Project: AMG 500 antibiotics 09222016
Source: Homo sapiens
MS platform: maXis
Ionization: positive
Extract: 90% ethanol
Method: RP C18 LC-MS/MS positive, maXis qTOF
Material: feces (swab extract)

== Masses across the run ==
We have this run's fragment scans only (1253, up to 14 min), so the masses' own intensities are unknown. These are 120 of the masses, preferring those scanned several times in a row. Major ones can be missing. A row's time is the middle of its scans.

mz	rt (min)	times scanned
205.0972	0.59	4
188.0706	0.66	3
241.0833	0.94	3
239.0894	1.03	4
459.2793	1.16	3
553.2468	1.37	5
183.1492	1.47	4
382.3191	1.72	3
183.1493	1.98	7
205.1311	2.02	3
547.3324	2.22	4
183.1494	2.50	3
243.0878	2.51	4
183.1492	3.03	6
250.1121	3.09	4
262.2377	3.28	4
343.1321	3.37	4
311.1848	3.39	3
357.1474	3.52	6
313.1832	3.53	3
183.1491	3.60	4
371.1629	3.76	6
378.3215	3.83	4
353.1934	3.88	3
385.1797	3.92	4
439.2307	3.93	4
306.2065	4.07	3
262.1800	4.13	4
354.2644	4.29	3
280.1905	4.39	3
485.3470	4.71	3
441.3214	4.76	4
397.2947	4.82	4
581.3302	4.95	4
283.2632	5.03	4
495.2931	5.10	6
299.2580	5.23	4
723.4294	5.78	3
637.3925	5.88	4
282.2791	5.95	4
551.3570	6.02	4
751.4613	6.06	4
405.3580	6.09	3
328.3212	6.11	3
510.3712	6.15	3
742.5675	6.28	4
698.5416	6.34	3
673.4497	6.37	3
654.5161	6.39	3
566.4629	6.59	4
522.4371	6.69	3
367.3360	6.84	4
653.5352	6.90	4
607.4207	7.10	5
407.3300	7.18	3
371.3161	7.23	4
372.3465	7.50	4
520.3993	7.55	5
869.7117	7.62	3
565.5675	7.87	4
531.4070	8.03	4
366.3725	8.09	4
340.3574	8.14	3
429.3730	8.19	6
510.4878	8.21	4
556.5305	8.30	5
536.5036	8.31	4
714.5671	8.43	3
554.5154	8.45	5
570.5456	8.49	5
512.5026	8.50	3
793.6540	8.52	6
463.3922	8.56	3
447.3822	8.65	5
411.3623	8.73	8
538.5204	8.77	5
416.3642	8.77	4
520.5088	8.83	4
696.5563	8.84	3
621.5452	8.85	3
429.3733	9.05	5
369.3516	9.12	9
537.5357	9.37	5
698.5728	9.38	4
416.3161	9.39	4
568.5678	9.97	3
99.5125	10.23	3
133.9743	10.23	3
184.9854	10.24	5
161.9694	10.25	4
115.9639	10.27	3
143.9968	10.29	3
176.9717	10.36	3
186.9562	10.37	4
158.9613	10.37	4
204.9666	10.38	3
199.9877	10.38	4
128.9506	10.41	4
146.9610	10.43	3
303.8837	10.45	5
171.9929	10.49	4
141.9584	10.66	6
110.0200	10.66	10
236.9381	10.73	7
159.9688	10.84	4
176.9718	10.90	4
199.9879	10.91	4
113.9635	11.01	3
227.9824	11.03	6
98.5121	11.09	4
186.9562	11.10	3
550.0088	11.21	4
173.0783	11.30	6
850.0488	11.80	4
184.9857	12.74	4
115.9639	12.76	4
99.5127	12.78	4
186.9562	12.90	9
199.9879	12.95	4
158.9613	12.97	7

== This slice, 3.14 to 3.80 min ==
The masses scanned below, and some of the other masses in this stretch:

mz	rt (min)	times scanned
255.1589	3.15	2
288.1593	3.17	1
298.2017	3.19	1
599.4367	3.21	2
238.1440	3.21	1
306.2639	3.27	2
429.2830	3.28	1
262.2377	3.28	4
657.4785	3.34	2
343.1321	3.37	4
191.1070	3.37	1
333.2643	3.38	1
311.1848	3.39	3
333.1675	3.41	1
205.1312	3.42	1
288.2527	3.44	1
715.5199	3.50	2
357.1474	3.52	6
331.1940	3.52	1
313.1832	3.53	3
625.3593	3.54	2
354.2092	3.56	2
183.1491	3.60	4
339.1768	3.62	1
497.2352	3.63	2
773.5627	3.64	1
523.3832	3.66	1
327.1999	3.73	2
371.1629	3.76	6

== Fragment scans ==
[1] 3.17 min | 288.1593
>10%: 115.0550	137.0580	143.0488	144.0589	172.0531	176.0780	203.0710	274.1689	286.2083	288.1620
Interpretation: No confident formula. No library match.

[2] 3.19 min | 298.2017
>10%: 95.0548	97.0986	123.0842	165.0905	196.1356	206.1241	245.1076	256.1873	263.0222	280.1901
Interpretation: Ion formula probably C16H28NO4+. Much of the strong signal is not assigned to this ion.

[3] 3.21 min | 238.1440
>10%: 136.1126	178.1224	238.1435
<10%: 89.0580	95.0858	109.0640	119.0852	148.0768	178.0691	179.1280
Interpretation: C13H20NO3+; most likely C13H19NO3 as [M+H]+. No structure assigned. This scan alone may not settle the call.
Peak formulas, by exact mass:
m/z 136.1126 C9H14N+
m/z 178.1224 C11H16NO+ (C2H4O2 lost)
m/z 238.1435 C13H20NO3+ precursor

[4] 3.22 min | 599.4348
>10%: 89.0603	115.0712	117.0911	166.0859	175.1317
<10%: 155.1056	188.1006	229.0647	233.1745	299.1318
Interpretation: Tentatively PPG (10), CC(O)COC(C)COC(C)COC(C)COC(C)COC(C)COC(C)COC(C)COC(C)COC(C)CO (C30H62O11, [M+H]+). Likely class: Organooxygen compounds.
Structure candidates for C30H62O11 [M+H]+, most likely first:
PPG (10), CC(O)COC(C)COC(C)COC(C)COC(C)COC(C)COC(C)COC(C)COC(C)COC(C)CO (0.66)
CC(O)COC(C)COC(C)COC(C)COC(C)COCC(C)OCC(C)OCC(C)OCC(C)OCC(C)O (0.15)
none of these (0.19)
Peak formulas, by exact mass:
m/z 89.0603 C4H9O2+
m/z 117.0911 C6H13O2+
m/z 155.1056 C9H15O2+
m/z 175.1317 C9H19O3+
m/z 233.1745 C12H25O4+
m/z 299.1318 C11H23O9+

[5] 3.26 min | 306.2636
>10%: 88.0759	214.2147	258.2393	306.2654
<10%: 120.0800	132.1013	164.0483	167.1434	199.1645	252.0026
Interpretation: Fragments with one fitting formula: 88.0759 C4H10NO+. No confident formula. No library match.

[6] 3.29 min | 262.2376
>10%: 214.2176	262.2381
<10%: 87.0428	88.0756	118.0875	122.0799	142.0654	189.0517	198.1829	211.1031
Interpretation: Ion formula probably C14H32NO3+. This scan alone may not settle the call.

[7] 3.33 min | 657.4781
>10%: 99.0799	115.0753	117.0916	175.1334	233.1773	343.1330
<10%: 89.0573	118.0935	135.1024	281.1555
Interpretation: Likely PPG (11), CC(O)COC(C)COC(C)COC(C)COC(C)COC(C)COC(C)COC(C)COC(C)COC(C)COC(C)CO (C33H68O12, [M+H]+).
Structure candidates for C33H68O12 [M+H]+, most likely first:
PPG (11), CC(O)COC(C)COC(C)COC(C)COC(C)COC(C)COC(C)COC(C)COC(C)COC(C)COC(C)CO (0.83)
none of these (0.17)
Peak formulas, by exact mass:
m/z 99.0799 C6H11O+
m/z 115.0753 C6H11O2+
m/z 117.0916 C6H13O2+
m/z 175.1334 C9H19O3+

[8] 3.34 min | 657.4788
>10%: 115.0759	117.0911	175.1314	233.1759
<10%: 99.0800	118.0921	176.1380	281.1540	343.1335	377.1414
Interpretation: Likely PPG (11), CC(O)COC(C)COC(C)COC(C)COC(C)COC(C)COC(C)COC(C)COC(C)COC(C)COC(C)CO (C33H68O12, [M+H]+). Likely class: Organooxygen compounds. This scan alone may not settle the call.
Structure candidates for C33H68O12 [M+H]+, most likely first:
PPG (11), CC(O)COC(C)COC(C)COC(C)COC(C)COC(C)COC(C)COC(C)COC(C)COC(C)COC(C)CO (0.78)
none of these (0.22)
Peak formulas, by exact mass:
m/z 99.0800 C6H11O+
m/z 115.0759 C6H11O2+
m/z 117.0911 C6H13O2+

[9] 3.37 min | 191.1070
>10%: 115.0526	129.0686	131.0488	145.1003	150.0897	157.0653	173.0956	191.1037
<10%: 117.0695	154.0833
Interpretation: Likely Butylphthalide, CCCCC1OC(=O)c2ccccc21 (C12H14O2, [M+H]+). Likely class: Benzofurans.
Structure candidates for C12H14O2 [M+H]+, most likely first:
Butylphthalide, CCCCC1OC(=O)c2ccccc21 (0.70)
none of these (0.30)
Peak formulas, by exact mass:
m/z 117.0695 C9H9+ (C3H6O2 lost)
m/z 129.0686 C10H9+ (C2H6O2 lost)
m/z 131.0488 C9H7O+ (C3H8O lost)
m/z 145.1003 C11H13+ (CH2O2 lost)
m/z 157.0653 C11H9O+
m/z 173.0956 C12H13O+ (H2O lost)

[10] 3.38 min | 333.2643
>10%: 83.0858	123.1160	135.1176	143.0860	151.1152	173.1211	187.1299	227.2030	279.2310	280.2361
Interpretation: Ion formula probably C18H37O5+. This scan alone may not settle the call.

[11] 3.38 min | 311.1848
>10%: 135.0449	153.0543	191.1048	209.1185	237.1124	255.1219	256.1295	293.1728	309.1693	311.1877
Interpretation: Ion formula probably C17H27O5+. This scan alone may not settle the call.
Peak formulas, by exact mass:
m/z 153.0543 C8H9O3+
m/z 237.1124 C13H17O4+ (C4H10O lost)
m/z 255.1219 C13H19O5+ (C4H8 lost)
m/z 256.1295 C13H20O5+•
m/z 293.1728 C17H25O4+ (H2O lost)
m/z 311.1877 C17H27O5+ precursor

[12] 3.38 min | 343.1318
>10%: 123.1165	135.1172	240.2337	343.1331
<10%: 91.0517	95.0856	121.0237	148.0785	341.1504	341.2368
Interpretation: Fragments with one fitting formula: 135.1172 C10H15+, 123.1165 C9H15+, 95.0856 C7H11+. No confident formula. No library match.

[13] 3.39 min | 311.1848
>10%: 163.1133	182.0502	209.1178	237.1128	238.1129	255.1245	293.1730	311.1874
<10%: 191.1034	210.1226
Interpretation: Ion formula probably C17H27O5+. This scan alone may not settle the call.
Peak formulas, by exact mass:
m/z 209.1178 C12H17O3+
m/z 237.1128 C13H17O4+ (C4H10O lost)
m/z 293.1730 C17H25O4+ (H2O lost)
m/z 311.1874 C17H27O5+ precursor

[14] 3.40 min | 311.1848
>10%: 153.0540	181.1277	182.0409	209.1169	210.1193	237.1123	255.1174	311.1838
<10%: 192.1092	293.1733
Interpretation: C17H27O5+; most likely C17H26O5 as [M+H]+. No structure assigned.
Peak formulas, by exact mass:
m/z 153.0540 C8H9O3+
m/z 209.1169 C12H17O3+
m/z 237.1123 C13H17O4+ (C4H10O lost)
m/z 293.1733 C17H25O4+ (H2O lost)

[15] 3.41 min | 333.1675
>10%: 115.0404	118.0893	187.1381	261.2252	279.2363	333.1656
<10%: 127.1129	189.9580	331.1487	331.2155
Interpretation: Elutes with scan 14, and the two masses fit one molecule, C17H26O5, as [M+H]+ there and [M+Na]+ here. So this ion is probably C17H26NaO5+.

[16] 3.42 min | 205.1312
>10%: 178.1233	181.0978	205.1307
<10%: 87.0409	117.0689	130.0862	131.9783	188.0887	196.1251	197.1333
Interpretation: The ion is C10H18N2NaO+. This scan alone may not settle the call.

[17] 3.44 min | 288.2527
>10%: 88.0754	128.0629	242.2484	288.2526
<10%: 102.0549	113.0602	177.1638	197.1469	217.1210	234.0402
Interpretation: C16H34NO3+; most likely C16H33NO3 as [M+H]+. No structure assigned.
Structure candidates for C16H33NO3 [M+H]+, most likely first:
2-(dodecylamino)-4-hydroxybutanoic acid, CCCCCCCCCCCCNC(CCO)C(=O)O (0.12)
2-amino-3-tridecoxypropanoic acid, CCCCCCCCCCCCCOCC(N)C(=O)O (0.04)
2-[dodecyl(2-hydroxyethyl)amino]acetic acid, CCCCCCCCCCCCN(CCO)CC(=O)O (0.03)
none of these (0.81)
Peak formulas, by exact mass:
m/z 88.0754 C4H10NO+
m/z 102.0549 C4H8NO2+
m/z 113.0602 C6H9O2+
m/z 177.1638 C13H21+
m/z 242.2484 C15H32NO+ (CH2O2 lost)
m/z 288.2526 C16H34NO3+ precursor

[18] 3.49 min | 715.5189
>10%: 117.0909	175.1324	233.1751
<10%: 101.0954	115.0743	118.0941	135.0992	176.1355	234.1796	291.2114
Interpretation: [M+H]+ of C36H74O13; probably PPG (12), CC(O)COC(C)COC(C)COC(C)COC(C)COC(C)COC(C)COC(C)COC(C)COC(C)COC(C)COC(C)CO or a near isomer.
Structure candidates for C36H74O13 [M+H]+, most likely first:
PPG (12), CC(O)COC(C)COC(C)COC(C)COC(C)COC(C)COC(C)COC(C)COC(C)COC(C)COC(C)COC(C)CO (0.35)
none of these (0.65)
Peak formulas, by exact mass:
m/z 117.0909 C6H13O2+
m/z 175.1324 C9H19O3+
m/z 233.1751 C12H25O4+
m/z 291.2114 C22H27+

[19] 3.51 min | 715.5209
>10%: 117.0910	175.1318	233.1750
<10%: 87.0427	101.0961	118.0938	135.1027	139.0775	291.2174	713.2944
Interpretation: [M+H]+ of C36H74O13; probably PPG (12), CC(O)COC(C)COC(C)COC(C)COC(C)COC(C)COC(C)COC(C)COC(C)COC(C)COC(C)COC(C)CO or a near isomer.
Structure candidates for C36H74O13 [M+H]+, most likely first:
PPG (12), CC(O)COC(C)COC(C)COC(C)COC(C)COC(C)COC(C)COC(C)COC(C)COC(C)COC(C)COC(C)CO (0.33)
none of these (0.67)
Peak formulas, by exact mass:
m/z 101.0961 C6H13O+
m/z 117.0910 C6H13O2+
m/z 175.1318 C9H19O3+
m/z 233.1750 C12H25O4+
m/z 291.2174 C15H31O5+

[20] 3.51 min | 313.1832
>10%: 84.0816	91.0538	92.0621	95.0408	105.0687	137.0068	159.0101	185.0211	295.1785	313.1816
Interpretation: Fragments with one fitting formula: 105.0687 C8H9+, 91.0538 C7H7+. Often a marker: 91.0538 (benzyl or tropylium); isomers are possible. No confident formula. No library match.

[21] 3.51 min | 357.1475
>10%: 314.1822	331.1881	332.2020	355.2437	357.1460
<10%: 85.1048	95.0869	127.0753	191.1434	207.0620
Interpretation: Fragments with one fitting formula: 127.0753 C7H11O2+. No confident formula. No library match.

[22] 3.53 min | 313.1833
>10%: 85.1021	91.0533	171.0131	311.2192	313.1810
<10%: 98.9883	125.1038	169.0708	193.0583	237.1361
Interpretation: C17H29O3S+; most likely C17H28O3S as [M+H]+. No structure assigned. This scan alone may not settle the call.
Peak formulas, by exact mass:
m/z 91.0533 C7H7+
m/z 313.1810 C17H29O3S+ precursor

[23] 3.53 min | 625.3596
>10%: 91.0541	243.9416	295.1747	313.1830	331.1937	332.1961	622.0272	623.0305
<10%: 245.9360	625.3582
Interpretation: Comes out with scan 22, and the two masses fit one molecule, C17H28O3S, as [M+H]+ there and [2M+H]+ here. So this ion is probably C34H57O6S2+.
Peak formulas, by exact mass:
m/z 91.0541 C7H7+
m/z 295.1747 C14H31O2S2+
m/z 313.1830 C17H29O3S+
m/z 331.1937 C17H31O4S+
m/z 625.3582 C34H57O6S2+ precursor

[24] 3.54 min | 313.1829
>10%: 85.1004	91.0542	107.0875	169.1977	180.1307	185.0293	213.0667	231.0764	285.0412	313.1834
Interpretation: Ion formula probably C17H29O3S+. This scan alone may not settle the call.

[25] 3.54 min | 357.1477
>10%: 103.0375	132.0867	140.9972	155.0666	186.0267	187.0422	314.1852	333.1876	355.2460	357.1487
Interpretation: Comes out with scan 22, and the two masses fit one molecule, C17H28O3S, as [M+H]+ there and [M+2Na-H]+ here. Going by this scan only: No confident formula. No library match.

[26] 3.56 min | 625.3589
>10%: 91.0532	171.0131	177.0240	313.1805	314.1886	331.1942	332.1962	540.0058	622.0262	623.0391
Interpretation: Comes out with scan 22, and the two masses fit one molecule, C17H28O3S, as [M+H]+ there and [2M+H]+ here. That would make the ion C34H57O6S2+.
Peak formulas, by exact mass:
m/z 91.0532 C7H7+
m/z 171.0131 C4H11O3S2+
m/z 313.1805 C20H25O3+
m/z 331.1942 C17H31O4S+

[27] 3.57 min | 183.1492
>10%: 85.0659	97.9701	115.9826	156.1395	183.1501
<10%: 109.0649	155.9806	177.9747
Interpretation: C10H19N2O+; most likely C10H18N2O as [M+H]+. No structure assigned.

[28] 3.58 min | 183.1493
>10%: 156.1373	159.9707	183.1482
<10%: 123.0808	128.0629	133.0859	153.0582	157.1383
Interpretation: C10H19N2O+; most likely C10H18N2O as [M+H]+. No structure assigned.
Peak formulas, by exact mass:
m/z 123.0808 C8H11O+ (C2H8N2 lost)
m/z 156.1373 C9H18NO+ (HCN lost)
m/z 183.1482 C10H19N2O+ precursor

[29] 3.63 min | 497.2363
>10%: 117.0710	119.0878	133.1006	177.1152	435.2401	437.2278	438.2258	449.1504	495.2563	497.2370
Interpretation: Ion formula probably C23H38NaO10+. Another ion of the same compound would help confirm this.

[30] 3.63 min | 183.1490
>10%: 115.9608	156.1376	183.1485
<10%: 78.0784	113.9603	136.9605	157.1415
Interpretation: C10H19N2O+; most likely C10H18N2O as [M+H]+. No structure assigned.
Peak formulas, by exact mass:
m/z 156.1376 C9H18NO+ (HCN lost)
m/z 183.1485 C10H19N2O+ precursor

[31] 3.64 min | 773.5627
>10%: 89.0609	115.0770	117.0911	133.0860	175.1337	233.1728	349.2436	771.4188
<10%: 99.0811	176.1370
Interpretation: Fragments with one fitting formula: 133.0860 C6H13O3+, 117.0911 C6H13O2+. No confident formula. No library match.

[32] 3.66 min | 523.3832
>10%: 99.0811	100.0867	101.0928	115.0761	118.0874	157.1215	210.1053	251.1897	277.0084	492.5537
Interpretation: Tentatively PPG (9), CC(O)COC(C)COC(C)COC(C)COC(C)COC(C)COC(C)COC(C)COC(C)CO or a related isomer (C27H56O10, [M+H-H2O]+). Much of the strong signal is not assigned to this ion.

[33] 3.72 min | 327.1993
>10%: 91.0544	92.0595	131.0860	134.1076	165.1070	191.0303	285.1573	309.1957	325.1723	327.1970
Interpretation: Fragments with one fitting formula: 91.0544 C7H7+. Often a marker: 91.0544 (benzyl or tropylium); isomers are possible. No confident formula. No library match.

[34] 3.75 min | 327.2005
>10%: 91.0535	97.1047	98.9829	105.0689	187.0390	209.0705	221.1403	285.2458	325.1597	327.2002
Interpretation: Fragments with one fitting formula: 105.0689 C8H9+, 91.0535 C7H7+. Often a marker: 91.0535 (benzyl or tropylium); isomers are possible. No confident formula. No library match.

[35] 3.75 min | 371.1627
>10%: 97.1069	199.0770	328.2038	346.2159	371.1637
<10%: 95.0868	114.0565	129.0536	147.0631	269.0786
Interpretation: No confident formula. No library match.

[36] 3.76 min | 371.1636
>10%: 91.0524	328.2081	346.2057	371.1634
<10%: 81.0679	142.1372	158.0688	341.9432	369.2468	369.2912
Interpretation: No confident formula. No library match.

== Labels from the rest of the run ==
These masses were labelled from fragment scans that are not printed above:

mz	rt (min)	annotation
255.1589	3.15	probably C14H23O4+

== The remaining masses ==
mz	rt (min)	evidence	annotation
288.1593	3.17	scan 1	unknown
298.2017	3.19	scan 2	tentatively C16H28NO4+ (the spectrum may be mixed)
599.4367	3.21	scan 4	tentatively PPG (10), C30H62O11 [M+H]+, usually a lab contaminant
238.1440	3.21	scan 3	probably C13H19NO3 [M+H]+
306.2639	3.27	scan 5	unknown
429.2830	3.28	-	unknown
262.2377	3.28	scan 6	tentatively C14H32NO3+
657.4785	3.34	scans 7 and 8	likely PPG (11), C33H68O12 [M+H]+, usually a lab contaminant
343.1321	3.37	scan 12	unknown
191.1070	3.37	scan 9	likely Butylphthalide, C12H14O2 [M+H]+
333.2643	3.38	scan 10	tentatively C18H37O5+
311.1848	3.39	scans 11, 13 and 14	probably C17H26O5 [M+H]+
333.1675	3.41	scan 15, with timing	probably [M+Na]+ of the molecule that gives 311.1848 (C17H26O5)
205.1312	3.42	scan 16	probably C10H18N2NaO+
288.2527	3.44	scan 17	probably C16H33NO3 [M+H]+
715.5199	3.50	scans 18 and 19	likely PPG (12) or an isomer, C36H74O13 [M+H]+, usually a lab contaminant
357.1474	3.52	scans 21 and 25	unknown
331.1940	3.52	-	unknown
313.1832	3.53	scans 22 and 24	probably C17H28O3S [M+H]+
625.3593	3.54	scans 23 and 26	tentatively C34H57O6S2+
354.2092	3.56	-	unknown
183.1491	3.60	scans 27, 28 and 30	probably C10H18N2O [M+H]+
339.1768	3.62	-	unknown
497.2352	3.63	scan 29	tentatively C23H38NaO10+
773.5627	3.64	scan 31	unknown
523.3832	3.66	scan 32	tentatively PPG (9) or an isomer, C27H56O10 [M+H-H2O]+ (the spectrum may be mixed), usually a lab contaminant
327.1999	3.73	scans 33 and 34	unknown
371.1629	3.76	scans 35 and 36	unknown

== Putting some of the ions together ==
- At 3.39 min, 2 masses probably come from one molecule, C17H26O5: 311.1848 [M+H]+ and 333.1675 [M+Na]+.